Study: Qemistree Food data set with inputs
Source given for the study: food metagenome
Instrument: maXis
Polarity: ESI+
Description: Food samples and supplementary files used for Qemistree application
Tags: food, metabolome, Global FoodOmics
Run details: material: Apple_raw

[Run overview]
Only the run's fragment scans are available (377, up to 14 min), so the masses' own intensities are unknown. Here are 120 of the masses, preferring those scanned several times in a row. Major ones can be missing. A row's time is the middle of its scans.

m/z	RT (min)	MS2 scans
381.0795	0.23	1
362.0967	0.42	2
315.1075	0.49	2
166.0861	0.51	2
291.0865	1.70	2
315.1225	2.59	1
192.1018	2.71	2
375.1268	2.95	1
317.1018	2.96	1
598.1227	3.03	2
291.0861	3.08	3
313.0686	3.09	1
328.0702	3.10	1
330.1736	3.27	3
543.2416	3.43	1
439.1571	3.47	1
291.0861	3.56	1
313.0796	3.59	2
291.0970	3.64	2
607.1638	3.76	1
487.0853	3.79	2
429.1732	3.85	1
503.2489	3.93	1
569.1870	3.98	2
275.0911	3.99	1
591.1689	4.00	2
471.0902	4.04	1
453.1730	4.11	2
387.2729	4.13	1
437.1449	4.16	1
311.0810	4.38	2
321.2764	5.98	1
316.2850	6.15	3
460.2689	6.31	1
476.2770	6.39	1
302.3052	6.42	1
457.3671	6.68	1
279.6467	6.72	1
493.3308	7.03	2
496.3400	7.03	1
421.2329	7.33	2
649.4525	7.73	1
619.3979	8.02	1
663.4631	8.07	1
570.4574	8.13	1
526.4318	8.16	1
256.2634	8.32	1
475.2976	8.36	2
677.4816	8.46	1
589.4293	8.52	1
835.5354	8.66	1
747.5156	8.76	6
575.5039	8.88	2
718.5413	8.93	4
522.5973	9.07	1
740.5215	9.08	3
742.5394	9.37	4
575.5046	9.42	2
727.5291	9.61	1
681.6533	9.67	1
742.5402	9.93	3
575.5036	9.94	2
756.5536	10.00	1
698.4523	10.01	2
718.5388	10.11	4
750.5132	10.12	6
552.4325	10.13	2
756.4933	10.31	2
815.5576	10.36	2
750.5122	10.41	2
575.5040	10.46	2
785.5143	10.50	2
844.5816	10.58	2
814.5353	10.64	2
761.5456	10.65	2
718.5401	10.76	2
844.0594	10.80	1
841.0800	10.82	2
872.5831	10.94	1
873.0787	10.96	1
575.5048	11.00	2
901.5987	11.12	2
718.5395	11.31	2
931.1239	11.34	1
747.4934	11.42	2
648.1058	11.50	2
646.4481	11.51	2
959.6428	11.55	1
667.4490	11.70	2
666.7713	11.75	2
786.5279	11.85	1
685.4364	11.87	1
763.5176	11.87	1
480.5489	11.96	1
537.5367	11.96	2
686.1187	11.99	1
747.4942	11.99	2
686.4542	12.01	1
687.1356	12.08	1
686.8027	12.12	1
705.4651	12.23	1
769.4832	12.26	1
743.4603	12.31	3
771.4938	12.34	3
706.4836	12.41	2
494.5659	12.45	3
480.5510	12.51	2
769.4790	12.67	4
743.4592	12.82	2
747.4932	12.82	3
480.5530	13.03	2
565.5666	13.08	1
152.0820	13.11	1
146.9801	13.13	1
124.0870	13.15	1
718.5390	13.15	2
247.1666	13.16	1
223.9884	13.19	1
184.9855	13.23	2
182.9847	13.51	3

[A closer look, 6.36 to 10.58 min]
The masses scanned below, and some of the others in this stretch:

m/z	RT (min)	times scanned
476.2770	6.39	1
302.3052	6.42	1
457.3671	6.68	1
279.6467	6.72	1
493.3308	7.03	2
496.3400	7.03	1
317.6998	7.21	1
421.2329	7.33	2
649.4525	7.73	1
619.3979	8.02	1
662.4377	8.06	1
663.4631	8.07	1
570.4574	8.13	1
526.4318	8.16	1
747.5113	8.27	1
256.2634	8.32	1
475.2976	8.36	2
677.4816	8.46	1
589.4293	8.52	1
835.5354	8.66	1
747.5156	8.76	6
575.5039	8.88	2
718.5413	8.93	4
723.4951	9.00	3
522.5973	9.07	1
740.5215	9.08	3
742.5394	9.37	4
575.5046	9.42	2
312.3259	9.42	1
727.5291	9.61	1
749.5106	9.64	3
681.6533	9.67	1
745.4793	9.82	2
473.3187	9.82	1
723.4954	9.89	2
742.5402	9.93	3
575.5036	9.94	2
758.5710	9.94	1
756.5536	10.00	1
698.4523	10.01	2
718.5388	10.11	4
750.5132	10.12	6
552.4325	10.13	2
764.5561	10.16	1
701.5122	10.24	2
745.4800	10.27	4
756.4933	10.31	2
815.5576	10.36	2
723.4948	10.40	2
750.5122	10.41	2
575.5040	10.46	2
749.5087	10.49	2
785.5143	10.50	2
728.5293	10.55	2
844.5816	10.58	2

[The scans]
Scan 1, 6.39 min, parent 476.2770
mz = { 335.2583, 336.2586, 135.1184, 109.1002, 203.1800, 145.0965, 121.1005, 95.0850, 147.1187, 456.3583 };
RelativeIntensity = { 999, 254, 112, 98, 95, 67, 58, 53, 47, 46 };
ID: Lipid: LPE 18:3 (C23H42NO7P, [M+H]+). Double-bond position and branching are not determined.

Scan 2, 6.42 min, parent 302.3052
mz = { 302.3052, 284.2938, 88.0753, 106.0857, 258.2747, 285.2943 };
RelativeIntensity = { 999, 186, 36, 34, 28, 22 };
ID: Assigned product ions: 284.2938 C18H38NO+, 106.0857 C4H12NO2+, 88.0753 C4H10NO+. Ion formula C18H40NO2+; adduct and structure open. Estimated probability 1.00.

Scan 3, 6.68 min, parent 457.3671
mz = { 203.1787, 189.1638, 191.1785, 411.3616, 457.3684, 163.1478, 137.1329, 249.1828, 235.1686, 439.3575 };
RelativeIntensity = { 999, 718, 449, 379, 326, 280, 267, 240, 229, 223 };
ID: The precursor loses CH2O2 (formic acid (or H2O + CO)) to 411.3616. Tentative: Oleanolic acid (C30H48O3, [M+H]+), CC1(C)CCC2(C(=O)O)CCC3(C)C(=CCC4C5(C)CCC(O)C(C)(C)C5CCC43C)C2C1, or a close isomer. The isomer Ursolic acid (CC1CCC2(C(=O)O)CCC3(C)C(=CCC4C5(C)CCC(O)C(C)(C)C5CCC43C)C2C1C) fits about as well. Class: Lipids and lipid-like molecules / Prenol lipids.

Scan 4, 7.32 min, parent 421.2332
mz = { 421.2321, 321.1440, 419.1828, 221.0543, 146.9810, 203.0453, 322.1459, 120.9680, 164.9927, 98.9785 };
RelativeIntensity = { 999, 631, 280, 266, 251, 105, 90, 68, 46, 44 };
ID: Likely formula C18H39O7P ([M+Na]+, ion C18H39NaO7P+). Estimated probability 0.96. Likely class: Organic phosphoric acids and derivatives.
Structure candidates for C18H39O7P [M+Na]+, most likely first: 17% Tri(butoxyethyl)phosphate, CCCCOCCOP(=O)(OCCOCCCC)OCCOCCCC; 83% none of these

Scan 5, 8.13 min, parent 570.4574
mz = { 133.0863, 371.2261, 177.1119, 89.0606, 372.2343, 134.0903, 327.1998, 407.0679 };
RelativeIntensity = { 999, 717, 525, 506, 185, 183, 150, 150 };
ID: Fragments: 371.2261 C16H35O9+, 327.1998 C14H31O8+, 177.1119 C8H17O4+, 133.0863 C6H13O3+, 89.0606 C4H9O2+. Likely formula C29H60O9 ([M+NH4]+, ion C29H64NO9+). Estimated probability 0.93. Likely class: Organooxygen compounds.
Structure candidates for C29H60O9 [M+NH4]+, most likely first: 26% CCCCCCCCCCCC(C)OCCOCCOCCOCCOCCOCCOCCOCCO; 14% CCCCCCCCCCCCCOCCOCCOCCOCCOCCOCCOCCOCCO; 4% CCCCCCCCCCC(CC)OCCOCCOCCOCCOCCOCCOCCOCCO (in silico); 3% CCCCCCC(CCCCCC)OCCOCCOCCOCCOCCOCCOCCOCCO (in silico); 53% none of these

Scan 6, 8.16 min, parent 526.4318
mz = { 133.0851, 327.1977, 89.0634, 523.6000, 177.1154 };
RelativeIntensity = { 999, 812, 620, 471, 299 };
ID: Best ion formula, uncertain: C27H60NO8+. The call may need more than this one scan.

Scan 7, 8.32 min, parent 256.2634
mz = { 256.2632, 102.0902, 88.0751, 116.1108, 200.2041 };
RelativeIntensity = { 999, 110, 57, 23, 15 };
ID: Likely formula C16H33NO ([M+H]+, ion C16H34NO+).

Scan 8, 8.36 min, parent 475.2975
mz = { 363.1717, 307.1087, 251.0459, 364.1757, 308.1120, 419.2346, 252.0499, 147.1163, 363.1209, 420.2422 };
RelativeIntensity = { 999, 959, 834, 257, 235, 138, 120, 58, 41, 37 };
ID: Peaks explained: 419.2346 C24H36O4P+, 363.1717 C20H28O4P+, 307.1087 C16H20O4P+, 251.0459 C12H12O4P+, 147.1163 C11H15+. Likely formula C28H43O4P ([M+H]+, ion C28H44O4P+). Estimated probability 0.90. Likely class: Organic phosphoric acids and derivatives.

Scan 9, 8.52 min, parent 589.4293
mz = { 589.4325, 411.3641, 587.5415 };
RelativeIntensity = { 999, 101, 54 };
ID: Ion formula C30H62NaO9+; adduct and structure open. Another ion of the same compound would help confirm this.

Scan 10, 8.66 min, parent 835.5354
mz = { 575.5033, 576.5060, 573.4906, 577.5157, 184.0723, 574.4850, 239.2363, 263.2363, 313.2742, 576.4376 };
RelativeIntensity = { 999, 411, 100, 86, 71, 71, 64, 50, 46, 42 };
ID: Peaks explained: 577.5157 C37H69O4+, 575.5033 C37H67O4+, 573.4906 C37H65O4+. Likely formula C43H79O13P ([M+H]+, ion C43H80O13P+). Estimated probability 0.92. Likely class: Glycerophospholipids.

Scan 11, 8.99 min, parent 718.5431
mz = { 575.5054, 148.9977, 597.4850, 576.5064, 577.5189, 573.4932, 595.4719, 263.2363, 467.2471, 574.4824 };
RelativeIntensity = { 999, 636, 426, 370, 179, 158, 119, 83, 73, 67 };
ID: Assigned ions: 597.4850 C32H70O7P+, 595.4719 C32H68O7P+, 577.5189 C37H69O4+, 575.5054 C37H67O4+. 1-palmitoyl-2-linoleoyl-glycero-3-phosphoethanol, CCCCCC=CCC=CCCCCCCCC(=O)OC(COC(=O)CCCCCCCCCCCCCCC)COP(=O)(O)OCC or a close isomer (C39H73O8P, [M+NH4]+). Estimated probability 0.93. Likely class: Glycerophospholipids.
Structure candidates for C39H73O8P [M+NH4]+, most likely first: 35% 1-palmitoyl-2-linoleoyl-glycero-3-phosphoethanol, CCCCCC=CCC=CCCCCCCCC(=O)OC(COC(=O)CCCCCCCCCCCCCCC)COP(=O)(O)OCC; 8% CCCCCC=CCC=CCCCCCCCC(=O)OCC(COP(=O)(O)OCC)OC(=O)CCCCCCCCCCCCCCC; 57% none of these

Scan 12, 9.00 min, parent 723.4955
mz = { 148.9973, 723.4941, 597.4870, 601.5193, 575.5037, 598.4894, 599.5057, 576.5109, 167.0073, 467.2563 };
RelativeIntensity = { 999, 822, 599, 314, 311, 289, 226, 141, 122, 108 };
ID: Likely formula C41H71O8P ([M+H]+, ion C41H72O8P+). A better scan would help confirm this. Estimated probability 0.72.

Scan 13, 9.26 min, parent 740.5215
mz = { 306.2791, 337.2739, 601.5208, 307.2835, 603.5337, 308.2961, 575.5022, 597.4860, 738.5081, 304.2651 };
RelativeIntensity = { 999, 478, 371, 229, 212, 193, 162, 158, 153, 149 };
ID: LNAPE 18:2/N-18:2, CCCCCC=CCC=CCCCCCCCC(=O)NCCOP(=O)(O)OCC(O)COC(=O)CCCCCCCC=CCC=CCCCCC or a close isomer (C41H74NO8P, [M+H]+). Estimated probability 0.92. Likely class: Glycerophospholipids.
Structure candidates for C41H74NO8P [M+H]+, most likely first: 36% LNAPE 18:2/N-18:2, CCCCCC=CCC=CCCCCCCCC(=O)NCCOP(=O)(O)OCC(O)COC(=O)CCCCCCCC=CCC=CCCCCC; 64% none of these

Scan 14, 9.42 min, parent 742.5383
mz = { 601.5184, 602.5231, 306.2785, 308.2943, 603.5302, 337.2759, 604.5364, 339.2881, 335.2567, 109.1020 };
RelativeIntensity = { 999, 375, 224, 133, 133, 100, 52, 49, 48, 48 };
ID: Assigned ions: 601.5184 C39H69O4+, 339.2881 C21H39O3+, 308.2943 C20H38NO+, 306.2785 C20H36NO+. phosphatidylethanolamine; PE 36:3; C41H76NO8P; [M+H]+.

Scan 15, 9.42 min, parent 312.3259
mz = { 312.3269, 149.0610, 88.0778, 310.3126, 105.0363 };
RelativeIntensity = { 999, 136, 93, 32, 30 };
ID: Ion formula C20H42NO+; adduct and structure open. A better scan would help confirm this.

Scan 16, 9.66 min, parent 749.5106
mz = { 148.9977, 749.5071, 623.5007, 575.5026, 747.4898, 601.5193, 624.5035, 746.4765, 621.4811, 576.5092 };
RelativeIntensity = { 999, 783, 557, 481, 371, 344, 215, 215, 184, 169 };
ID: Likely formula C41H75O8P ([M+Na]+, ion C41H75NaO8P+). Estimated probability 0.94. Likely class: Glycerophospholipids.

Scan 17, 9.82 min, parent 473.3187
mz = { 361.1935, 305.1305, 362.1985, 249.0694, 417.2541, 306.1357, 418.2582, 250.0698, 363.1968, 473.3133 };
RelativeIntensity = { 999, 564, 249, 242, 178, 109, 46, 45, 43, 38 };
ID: Peaks explained: 361.1935 C21H30O3P+, 305.1305 C17H22O3P+. Likely formula C29H45O3P ([M+H]+, ion C29H46O3P+). Estimated probability 0.94. Likely class: Benzene and substituted derivatives.
Structure candidates for C29H45O3P [M+H]+, most likely first: 25% CC(C)(C)c1ccc(OP(C)(=O)Oc2ccc(C(C)(C)C)cc2C(C)(C)C)c(C(C)(C)C)c1; 14% bis(2,4-ditert-butylphenyl) methyl phosphite, COP(Oc1ccc(C(C)(C)C)cc1C(C)(C)C)Oc1ccc(C(C)(C)C)cc1C(C)(C)C; 11% Cc1cc(C(C)(C)C)c(OP(O)Oc2ccc(C(C)(C)C)cc2C(C)(C)C)c(C(C)(C)C)c1; 50% none of these

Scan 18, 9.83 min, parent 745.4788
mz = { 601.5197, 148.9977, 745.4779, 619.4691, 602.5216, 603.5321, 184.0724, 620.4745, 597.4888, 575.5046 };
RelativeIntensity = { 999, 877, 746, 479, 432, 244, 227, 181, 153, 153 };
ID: Fragment formulas: 603.5321 C39H71O4+, 148.9977 C2H7NaO4P+. Tentatively CCC=CCC=CCC=CCCCCCCCC(=O)OC(COC(=O)CCCCCCCC=CCC=CCCCCC)COP(=O)(O)OCC or a related isomer (C41H71O8P, [M+Na]+). Estimated probability 0.53.

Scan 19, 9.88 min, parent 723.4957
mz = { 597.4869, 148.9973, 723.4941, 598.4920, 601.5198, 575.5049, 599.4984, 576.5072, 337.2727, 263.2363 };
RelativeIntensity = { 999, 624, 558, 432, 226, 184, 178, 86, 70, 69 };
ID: Tentatively CCCCCC=CCC=CCCCCCCCC(=O)OCC(COP(=O)(O)OCC)OC(=O)CCCCCCCCCCCCCCC or a related isomer (C39H73O8P, [M+Na]+). Estimated probability 0.52. Likely class: Glycerophospholipids. A better scan would help confirm this.

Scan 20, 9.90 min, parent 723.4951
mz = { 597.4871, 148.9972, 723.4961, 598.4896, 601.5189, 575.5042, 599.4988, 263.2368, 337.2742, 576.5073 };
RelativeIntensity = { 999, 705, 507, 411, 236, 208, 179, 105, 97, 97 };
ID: Tentatively CCCCCC=CCC=CCCCCCCCC(=O)OCC(COP(=O)(O)OCC)OC(=O)CCCCCCCCCCCCCCC or a related isomer (C39H73O8P, [M+Na]+). Estimated probability 0.52. Likely class: Glycerophospholipids.

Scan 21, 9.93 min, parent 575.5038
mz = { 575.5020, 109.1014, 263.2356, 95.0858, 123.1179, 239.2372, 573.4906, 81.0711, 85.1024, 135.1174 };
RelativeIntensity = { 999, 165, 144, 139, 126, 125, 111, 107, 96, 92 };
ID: Best ion formula, uncertain: C37H67O4+. Estimated probability 0.56.

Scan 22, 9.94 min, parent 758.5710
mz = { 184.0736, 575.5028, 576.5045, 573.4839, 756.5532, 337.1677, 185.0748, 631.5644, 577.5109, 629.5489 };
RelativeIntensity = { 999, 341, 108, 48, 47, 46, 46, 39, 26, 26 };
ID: Assigned product ions: 575.5028 C37H67O4+, 184.0736 C5H15NO4P+. Fragments are those of a phosphatidylcholine. Mass fits PC 34:2, C42H80NO8P, as [M+H]+.

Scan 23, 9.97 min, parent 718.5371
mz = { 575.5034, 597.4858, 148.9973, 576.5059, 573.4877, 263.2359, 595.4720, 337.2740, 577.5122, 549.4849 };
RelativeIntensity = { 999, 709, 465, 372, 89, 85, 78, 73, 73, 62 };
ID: 1-palmitoyl-2-linoleoyl-glycero-3-phosphoethanol, CCCCCC=CCC=CCCCCCCCC(=O)OC(COC(=O)CCCCCCCCCCCCCCC)COP(=O)(O)OCC or a close isomer (C39H73O8P, [M+NH4]+). Estimated probability 0.92. Likely class: Glycerophospholipids.
Structure candidates for C39H73O8P [M+NH4]+, most likely first: 34% 1-palmitoyl-2-linoleoyl-glycero-3-phosphoethanol, CCCCCC=CCC=CCCCCCCCC(=O)OC(COC(=O)CCCCCCCCCCCCCCC)COP(=O)(O)OCC; 8% CCCCCC=CCC=CCCCCCCCC(=O)OCC(COP(=O)(O)OCC)OC(=O)CCCCCCCCCCCCCCC; 58% none of these

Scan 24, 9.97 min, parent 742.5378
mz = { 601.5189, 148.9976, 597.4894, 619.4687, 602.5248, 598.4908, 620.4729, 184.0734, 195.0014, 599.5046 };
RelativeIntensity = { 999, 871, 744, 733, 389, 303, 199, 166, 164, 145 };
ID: Assigned ions: 619.4687 C34H68O7P+, 601.5189 C39H69O4+, 597.4894 C39H65O4+. Ion formula C41H77NO8P+; adduct and structure open. Estimated probability 0.98. Likely class: Glycerophospholipids.

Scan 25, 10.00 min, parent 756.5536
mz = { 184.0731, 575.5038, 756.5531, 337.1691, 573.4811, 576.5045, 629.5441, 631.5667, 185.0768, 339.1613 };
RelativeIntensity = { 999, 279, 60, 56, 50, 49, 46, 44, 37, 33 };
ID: Assigned ions: 575.5038 C37H67O4+, 184.0731 C5H15NO4P+. Lipid: PC 34:3 (C42H78NO8P, [M+H]+).

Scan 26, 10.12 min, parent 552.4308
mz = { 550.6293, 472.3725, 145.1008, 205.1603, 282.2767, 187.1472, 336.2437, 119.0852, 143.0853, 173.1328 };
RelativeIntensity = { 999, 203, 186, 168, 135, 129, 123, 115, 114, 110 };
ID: Low-mass fragments fit 173.1328 C13H17+, 145.1008 C11H13+, 143.0853 C11H11+, 119.0852 C9H11+.

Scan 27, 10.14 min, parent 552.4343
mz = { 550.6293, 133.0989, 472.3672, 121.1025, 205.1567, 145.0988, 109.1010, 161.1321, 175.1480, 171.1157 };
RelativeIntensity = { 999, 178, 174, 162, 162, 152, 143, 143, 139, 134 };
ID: Low-mass fragments fit 161.1321 C12H17+, 109.1010 C8H13+.

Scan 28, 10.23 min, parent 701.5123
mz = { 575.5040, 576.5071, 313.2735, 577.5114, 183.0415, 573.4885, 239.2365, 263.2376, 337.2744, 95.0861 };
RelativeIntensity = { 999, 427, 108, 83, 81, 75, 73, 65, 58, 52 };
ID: Likely formula C39H73O8P ([M+H]+, ion C39H74O8P+). Estimated probability 1.00. Likely class: Glycerophospholipids.

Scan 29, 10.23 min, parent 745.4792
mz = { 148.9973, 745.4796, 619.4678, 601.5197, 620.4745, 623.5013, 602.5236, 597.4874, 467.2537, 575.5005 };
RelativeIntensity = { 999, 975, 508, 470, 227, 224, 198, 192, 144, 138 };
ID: Likely formula C41H71O8P ([M+Na]+, ion C41H71NaO8P+). Estimated probability 0.86. Likely class: Glycerophospholipids. A better scan would help confirm this.

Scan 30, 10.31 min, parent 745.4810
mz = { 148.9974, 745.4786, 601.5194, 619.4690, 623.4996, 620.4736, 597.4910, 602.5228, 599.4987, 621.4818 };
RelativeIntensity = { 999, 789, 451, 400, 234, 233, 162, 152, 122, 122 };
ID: Likely formula C41H71O8P ([M+Na]+, ion C41H71NaO8P+). Estimated probability 0.86. Likely class: Glycerophospholipids. A better scan would help confirm this.

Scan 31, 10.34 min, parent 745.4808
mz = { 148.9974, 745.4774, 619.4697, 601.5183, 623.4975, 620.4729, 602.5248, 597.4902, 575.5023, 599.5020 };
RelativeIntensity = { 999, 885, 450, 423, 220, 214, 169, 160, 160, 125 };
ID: Likely formula C41H71O8P ([M+Na]+, ion C41H71NaO8P+). A better scan would help confirm this. Estimated probability 0.77.

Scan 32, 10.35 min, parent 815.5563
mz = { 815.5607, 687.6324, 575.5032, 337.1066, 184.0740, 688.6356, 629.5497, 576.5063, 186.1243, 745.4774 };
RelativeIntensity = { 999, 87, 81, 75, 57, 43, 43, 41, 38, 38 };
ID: No confident match or formula.

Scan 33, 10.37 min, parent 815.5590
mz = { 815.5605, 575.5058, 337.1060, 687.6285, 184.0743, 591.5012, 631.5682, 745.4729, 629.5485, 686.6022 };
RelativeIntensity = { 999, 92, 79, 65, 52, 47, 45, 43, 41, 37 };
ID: No confident match or formula.

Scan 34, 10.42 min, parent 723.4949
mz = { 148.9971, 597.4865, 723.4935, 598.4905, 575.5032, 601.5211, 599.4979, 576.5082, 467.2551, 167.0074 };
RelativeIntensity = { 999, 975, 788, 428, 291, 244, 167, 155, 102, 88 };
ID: Assigned ions: 599.4979 C37H68NaO4+, 148.9971 C2H7NaO4P+. Tentatively CCCCCC=CCC=CCCCCCCCC(=O)OCC(COP(=O)(O)OCC)OC(=O)CCCCCCCCCCCCCCC or a related isomer (C39H73O8P, [M+Na]+). Estimated probability 0.53. Likely class: Glycerophospholipids.

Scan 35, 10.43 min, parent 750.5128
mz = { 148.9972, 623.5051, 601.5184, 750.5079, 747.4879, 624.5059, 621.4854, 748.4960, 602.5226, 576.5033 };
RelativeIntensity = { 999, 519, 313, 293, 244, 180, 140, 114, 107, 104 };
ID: Tentatively CCCCCC=CCC=CCC=CCCCCCCC(=O)OC(COC(=O)CCCCCCCCCCCCCCC)COP(=O)(O)OCC or a related isomer (C41H75O8P, [M+Na]+). Estimated probability 0.52. Likely class: Glycerophospholipids. The selected precursor is its M+1 isotope peak.

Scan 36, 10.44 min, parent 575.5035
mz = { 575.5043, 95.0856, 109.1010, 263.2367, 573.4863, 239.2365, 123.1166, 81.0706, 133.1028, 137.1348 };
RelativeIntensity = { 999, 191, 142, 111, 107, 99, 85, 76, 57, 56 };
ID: Ion formula C37H67O4+; adduct and structure open. Estimated probability 0.99. Likely class: Glycerolipids.

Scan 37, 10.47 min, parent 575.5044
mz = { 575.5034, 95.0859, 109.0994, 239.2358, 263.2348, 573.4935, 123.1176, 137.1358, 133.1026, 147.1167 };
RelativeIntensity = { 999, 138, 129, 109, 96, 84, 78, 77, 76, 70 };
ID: Best ion formula, uncertain: C37H67O4+. Estimated probability 0.56.

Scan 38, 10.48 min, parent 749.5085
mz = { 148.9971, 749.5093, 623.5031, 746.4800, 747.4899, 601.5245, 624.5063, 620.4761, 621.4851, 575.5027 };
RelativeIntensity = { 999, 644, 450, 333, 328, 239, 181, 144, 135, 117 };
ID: Likely formula C41H75O8P ([M+Na]+, ion C41H75NaO8P+). Estimated probability 0.96. Likely class: Glycerophospholipids.

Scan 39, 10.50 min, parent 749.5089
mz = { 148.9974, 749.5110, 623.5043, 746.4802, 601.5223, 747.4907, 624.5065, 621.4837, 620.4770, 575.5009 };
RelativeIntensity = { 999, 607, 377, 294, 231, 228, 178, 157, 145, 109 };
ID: Likely formula C41H75O8P ([M+Na]+, ion C41H75NaO8P+). Estimated probability 0.91. Likely class: Glycerophospholipids. A better scan would help confirm this.

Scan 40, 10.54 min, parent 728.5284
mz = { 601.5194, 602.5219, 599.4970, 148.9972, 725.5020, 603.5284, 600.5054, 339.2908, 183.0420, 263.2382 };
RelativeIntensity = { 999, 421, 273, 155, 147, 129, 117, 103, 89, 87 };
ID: No confident match or formula.

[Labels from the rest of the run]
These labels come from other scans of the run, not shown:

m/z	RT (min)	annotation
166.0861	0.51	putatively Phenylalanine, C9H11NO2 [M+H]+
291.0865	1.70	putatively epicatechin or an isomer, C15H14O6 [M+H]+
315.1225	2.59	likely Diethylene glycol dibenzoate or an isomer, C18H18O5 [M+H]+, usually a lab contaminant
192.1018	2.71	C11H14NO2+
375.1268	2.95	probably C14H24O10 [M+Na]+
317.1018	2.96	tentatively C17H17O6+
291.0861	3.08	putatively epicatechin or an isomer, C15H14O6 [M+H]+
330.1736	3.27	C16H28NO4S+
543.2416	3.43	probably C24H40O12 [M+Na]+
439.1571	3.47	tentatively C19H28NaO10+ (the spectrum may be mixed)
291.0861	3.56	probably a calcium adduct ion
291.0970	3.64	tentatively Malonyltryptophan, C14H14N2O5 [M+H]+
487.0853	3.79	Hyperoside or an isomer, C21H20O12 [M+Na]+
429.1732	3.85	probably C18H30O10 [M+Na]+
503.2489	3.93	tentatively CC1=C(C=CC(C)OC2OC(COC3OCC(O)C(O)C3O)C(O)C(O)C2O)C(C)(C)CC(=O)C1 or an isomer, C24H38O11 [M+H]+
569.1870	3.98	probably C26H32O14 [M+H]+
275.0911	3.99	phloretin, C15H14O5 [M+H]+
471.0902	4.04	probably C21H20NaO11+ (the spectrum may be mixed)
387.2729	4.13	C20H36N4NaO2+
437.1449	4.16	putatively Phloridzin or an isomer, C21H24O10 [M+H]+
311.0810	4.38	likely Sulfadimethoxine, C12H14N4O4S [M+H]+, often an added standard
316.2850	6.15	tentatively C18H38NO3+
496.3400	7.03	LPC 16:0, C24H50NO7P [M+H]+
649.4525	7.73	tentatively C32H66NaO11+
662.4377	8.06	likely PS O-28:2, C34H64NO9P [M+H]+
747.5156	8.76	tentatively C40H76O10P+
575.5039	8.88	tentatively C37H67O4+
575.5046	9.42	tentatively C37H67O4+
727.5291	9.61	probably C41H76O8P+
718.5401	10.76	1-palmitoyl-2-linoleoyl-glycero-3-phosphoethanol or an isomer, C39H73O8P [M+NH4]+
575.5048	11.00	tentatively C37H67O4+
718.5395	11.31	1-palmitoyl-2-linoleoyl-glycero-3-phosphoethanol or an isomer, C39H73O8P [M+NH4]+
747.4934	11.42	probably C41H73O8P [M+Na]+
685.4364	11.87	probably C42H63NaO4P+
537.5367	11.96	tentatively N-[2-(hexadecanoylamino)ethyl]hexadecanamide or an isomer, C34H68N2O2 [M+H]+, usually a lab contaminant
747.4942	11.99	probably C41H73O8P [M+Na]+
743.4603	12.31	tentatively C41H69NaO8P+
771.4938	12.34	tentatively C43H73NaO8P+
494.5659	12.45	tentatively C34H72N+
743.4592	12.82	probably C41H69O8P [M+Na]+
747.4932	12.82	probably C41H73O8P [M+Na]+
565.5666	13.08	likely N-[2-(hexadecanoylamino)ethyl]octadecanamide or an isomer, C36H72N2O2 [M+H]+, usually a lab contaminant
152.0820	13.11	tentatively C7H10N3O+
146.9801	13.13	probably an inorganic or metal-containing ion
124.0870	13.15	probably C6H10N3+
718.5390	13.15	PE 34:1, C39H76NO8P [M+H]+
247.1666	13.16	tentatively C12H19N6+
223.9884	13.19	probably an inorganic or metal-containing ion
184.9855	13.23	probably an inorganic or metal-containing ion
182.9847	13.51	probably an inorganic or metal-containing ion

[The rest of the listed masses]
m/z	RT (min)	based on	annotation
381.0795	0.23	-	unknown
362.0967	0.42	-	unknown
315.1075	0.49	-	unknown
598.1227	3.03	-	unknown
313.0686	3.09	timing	probably [M+Na]+ of the molecule that gives 291.0861 (putatively epicatechin or an isomer)
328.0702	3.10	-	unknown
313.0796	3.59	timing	probably [M+Na]+ of the molecule that gives 291.0970 (tentatively Malonyltryptophan)
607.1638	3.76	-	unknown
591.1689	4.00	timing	probably [M+Na]+ of the molecule that gives 569.1870 (C26H32O14)
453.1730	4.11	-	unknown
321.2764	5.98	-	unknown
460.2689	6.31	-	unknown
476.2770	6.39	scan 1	LPE 18:3, C23H42NO7P [M+H]+
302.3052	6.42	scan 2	C18H40NO2+
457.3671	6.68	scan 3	tentatively Oleanolic acid or an isomer, C30H48O3 [M+H]+
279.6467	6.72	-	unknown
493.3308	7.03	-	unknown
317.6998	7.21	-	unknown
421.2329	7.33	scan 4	probably C18H39O7P [M+Na]+
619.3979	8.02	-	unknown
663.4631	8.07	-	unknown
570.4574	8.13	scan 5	probably C29H60O9 [M+NH4]+
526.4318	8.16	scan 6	tentatively C27H60NO8+
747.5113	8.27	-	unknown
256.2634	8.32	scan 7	probably C16H33NO [M+H]+
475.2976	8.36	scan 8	probably C28H43O4P [M+H]+
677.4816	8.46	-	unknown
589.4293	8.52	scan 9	probably C30H62NaO9+
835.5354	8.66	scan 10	probably C43H79O13P [M+H]+
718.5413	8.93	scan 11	1-palmitoyl-2-linoleoyl-glycero-3-phosphoethanol or an isomer, C39H73O8P [M+NH4]+
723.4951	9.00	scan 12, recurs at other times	probably C41H71O8P [M+H]+ (perhaps background, or a peak's tail)
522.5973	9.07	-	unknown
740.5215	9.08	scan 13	LNAPE 18:2/N-18:2 or an isomer, C41H74NO8P [M+H]+
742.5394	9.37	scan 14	PE 36:3, C41H76NO8P [M+H]+
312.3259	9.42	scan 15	probably C20H42NO+
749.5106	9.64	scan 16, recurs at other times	probably C41H75O8P [M+Na]+ (perhaps background, or a peak's tail)
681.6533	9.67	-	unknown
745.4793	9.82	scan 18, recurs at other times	tentatively CCC=CCC=CCC=CCCCCCCCC(=O)OC(COC(=O)CCCCCCCC=CCC=CCCCCC)COP(=O)(O)OCC or an isomer, C41H71O8P [M+Na]+ (perhaps background, or a peak's tail)
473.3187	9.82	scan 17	probably C29H45O3P [M+H]+
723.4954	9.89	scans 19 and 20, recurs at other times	tentatively CCCCCC=CCC=CCCCCCCCC(=O)OCC(COP(=O)(O)OCC)OC(=O)CCCCCCCCCCCCCCC or an isomer, C39H73O8P [M+Na]+ (perhaps background, or a peak's tail)
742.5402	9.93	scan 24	C41H77NO8P+
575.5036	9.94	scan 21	tentatively C37H67O4+
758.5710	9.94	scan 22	PC 34:2, C42H80NO8P [M+H]+
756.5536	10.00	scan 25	PC 34:3, C42H78NO8P [M+H]+
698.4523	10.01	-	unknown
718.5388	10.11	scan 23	1-palmitoyl-2-linoleoyl-glycero-3-phosphoethanol or an isomer, C39H73O8P [M+NH4]+
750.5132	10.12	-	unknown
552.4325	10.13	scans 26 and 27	unknown
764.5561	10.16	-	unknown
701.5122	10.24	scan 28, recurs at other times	probably C39H73O8P [M+H]+ (perhaps background, or a peak's tail)
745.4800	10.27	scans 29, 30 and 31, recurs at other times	probably C41H71O8P [M+Na]+ (perhaps background, or a peak's tail)
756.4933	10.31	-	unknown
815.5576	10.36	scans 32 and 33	unknown
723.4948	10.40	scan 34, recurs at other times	tentatively CCCCCC=CCC=CCCCCCCCC(=O)OCC(COP(=O)(O)OCC)OC(=O)CCCCCCCCCCCCCCC or an isomer, C39H73O8P [M+Na]+ (perhaps background, or a peak's tail)
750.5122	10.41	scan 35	perhaps an isotope peak of C41H75NaO8P+
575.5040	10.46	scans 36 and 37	C37H67O4+
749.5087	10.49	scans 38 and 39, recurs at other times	probably C41H75O8P [M+Na]+ (perhaps background, or a peak's tail)
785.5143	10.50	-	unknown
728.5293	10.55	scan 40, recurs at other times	unknown (perhaps background, or a peak's tail)
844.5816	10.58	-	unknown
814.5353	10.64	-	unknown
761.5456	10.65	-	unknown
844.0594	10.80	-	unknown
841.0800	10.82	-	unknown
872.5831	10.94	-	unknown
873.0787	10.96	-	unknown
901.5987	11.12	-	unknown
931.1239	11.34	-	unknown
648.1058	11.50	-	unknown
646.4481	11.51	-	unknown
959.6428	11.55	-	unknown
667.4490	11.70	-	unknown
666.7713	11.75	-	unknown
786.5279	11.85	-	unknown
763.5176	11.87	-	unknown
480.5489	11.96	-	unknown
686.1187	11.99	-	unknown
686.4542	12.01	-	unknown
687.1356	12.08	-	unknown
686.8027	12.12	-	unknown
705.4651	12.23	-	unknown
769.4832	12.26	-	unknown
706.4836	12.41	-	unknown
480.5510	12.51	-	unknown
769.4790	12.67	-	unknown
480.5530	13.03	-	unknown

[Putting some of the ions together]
- At 3.08 min, 2 masses probably come from one molecule, putatively epicatechin or an isomer (C15H14O6): 291.0861 [M+H]+ and 313.0686 [M+Na]+.
- At 3.64 min, 2 masses probably come from one molecule, tentatively Malonyltryptophan (C14H14N2O5): 291.0970 [M+H]+ and 313.0796 [M+Na]+.
- At 3.98 min, 2 masses probably come from one molecule, C26H32O14: 569.1870 [M+H]+ and 591.1689 [M+Na]+.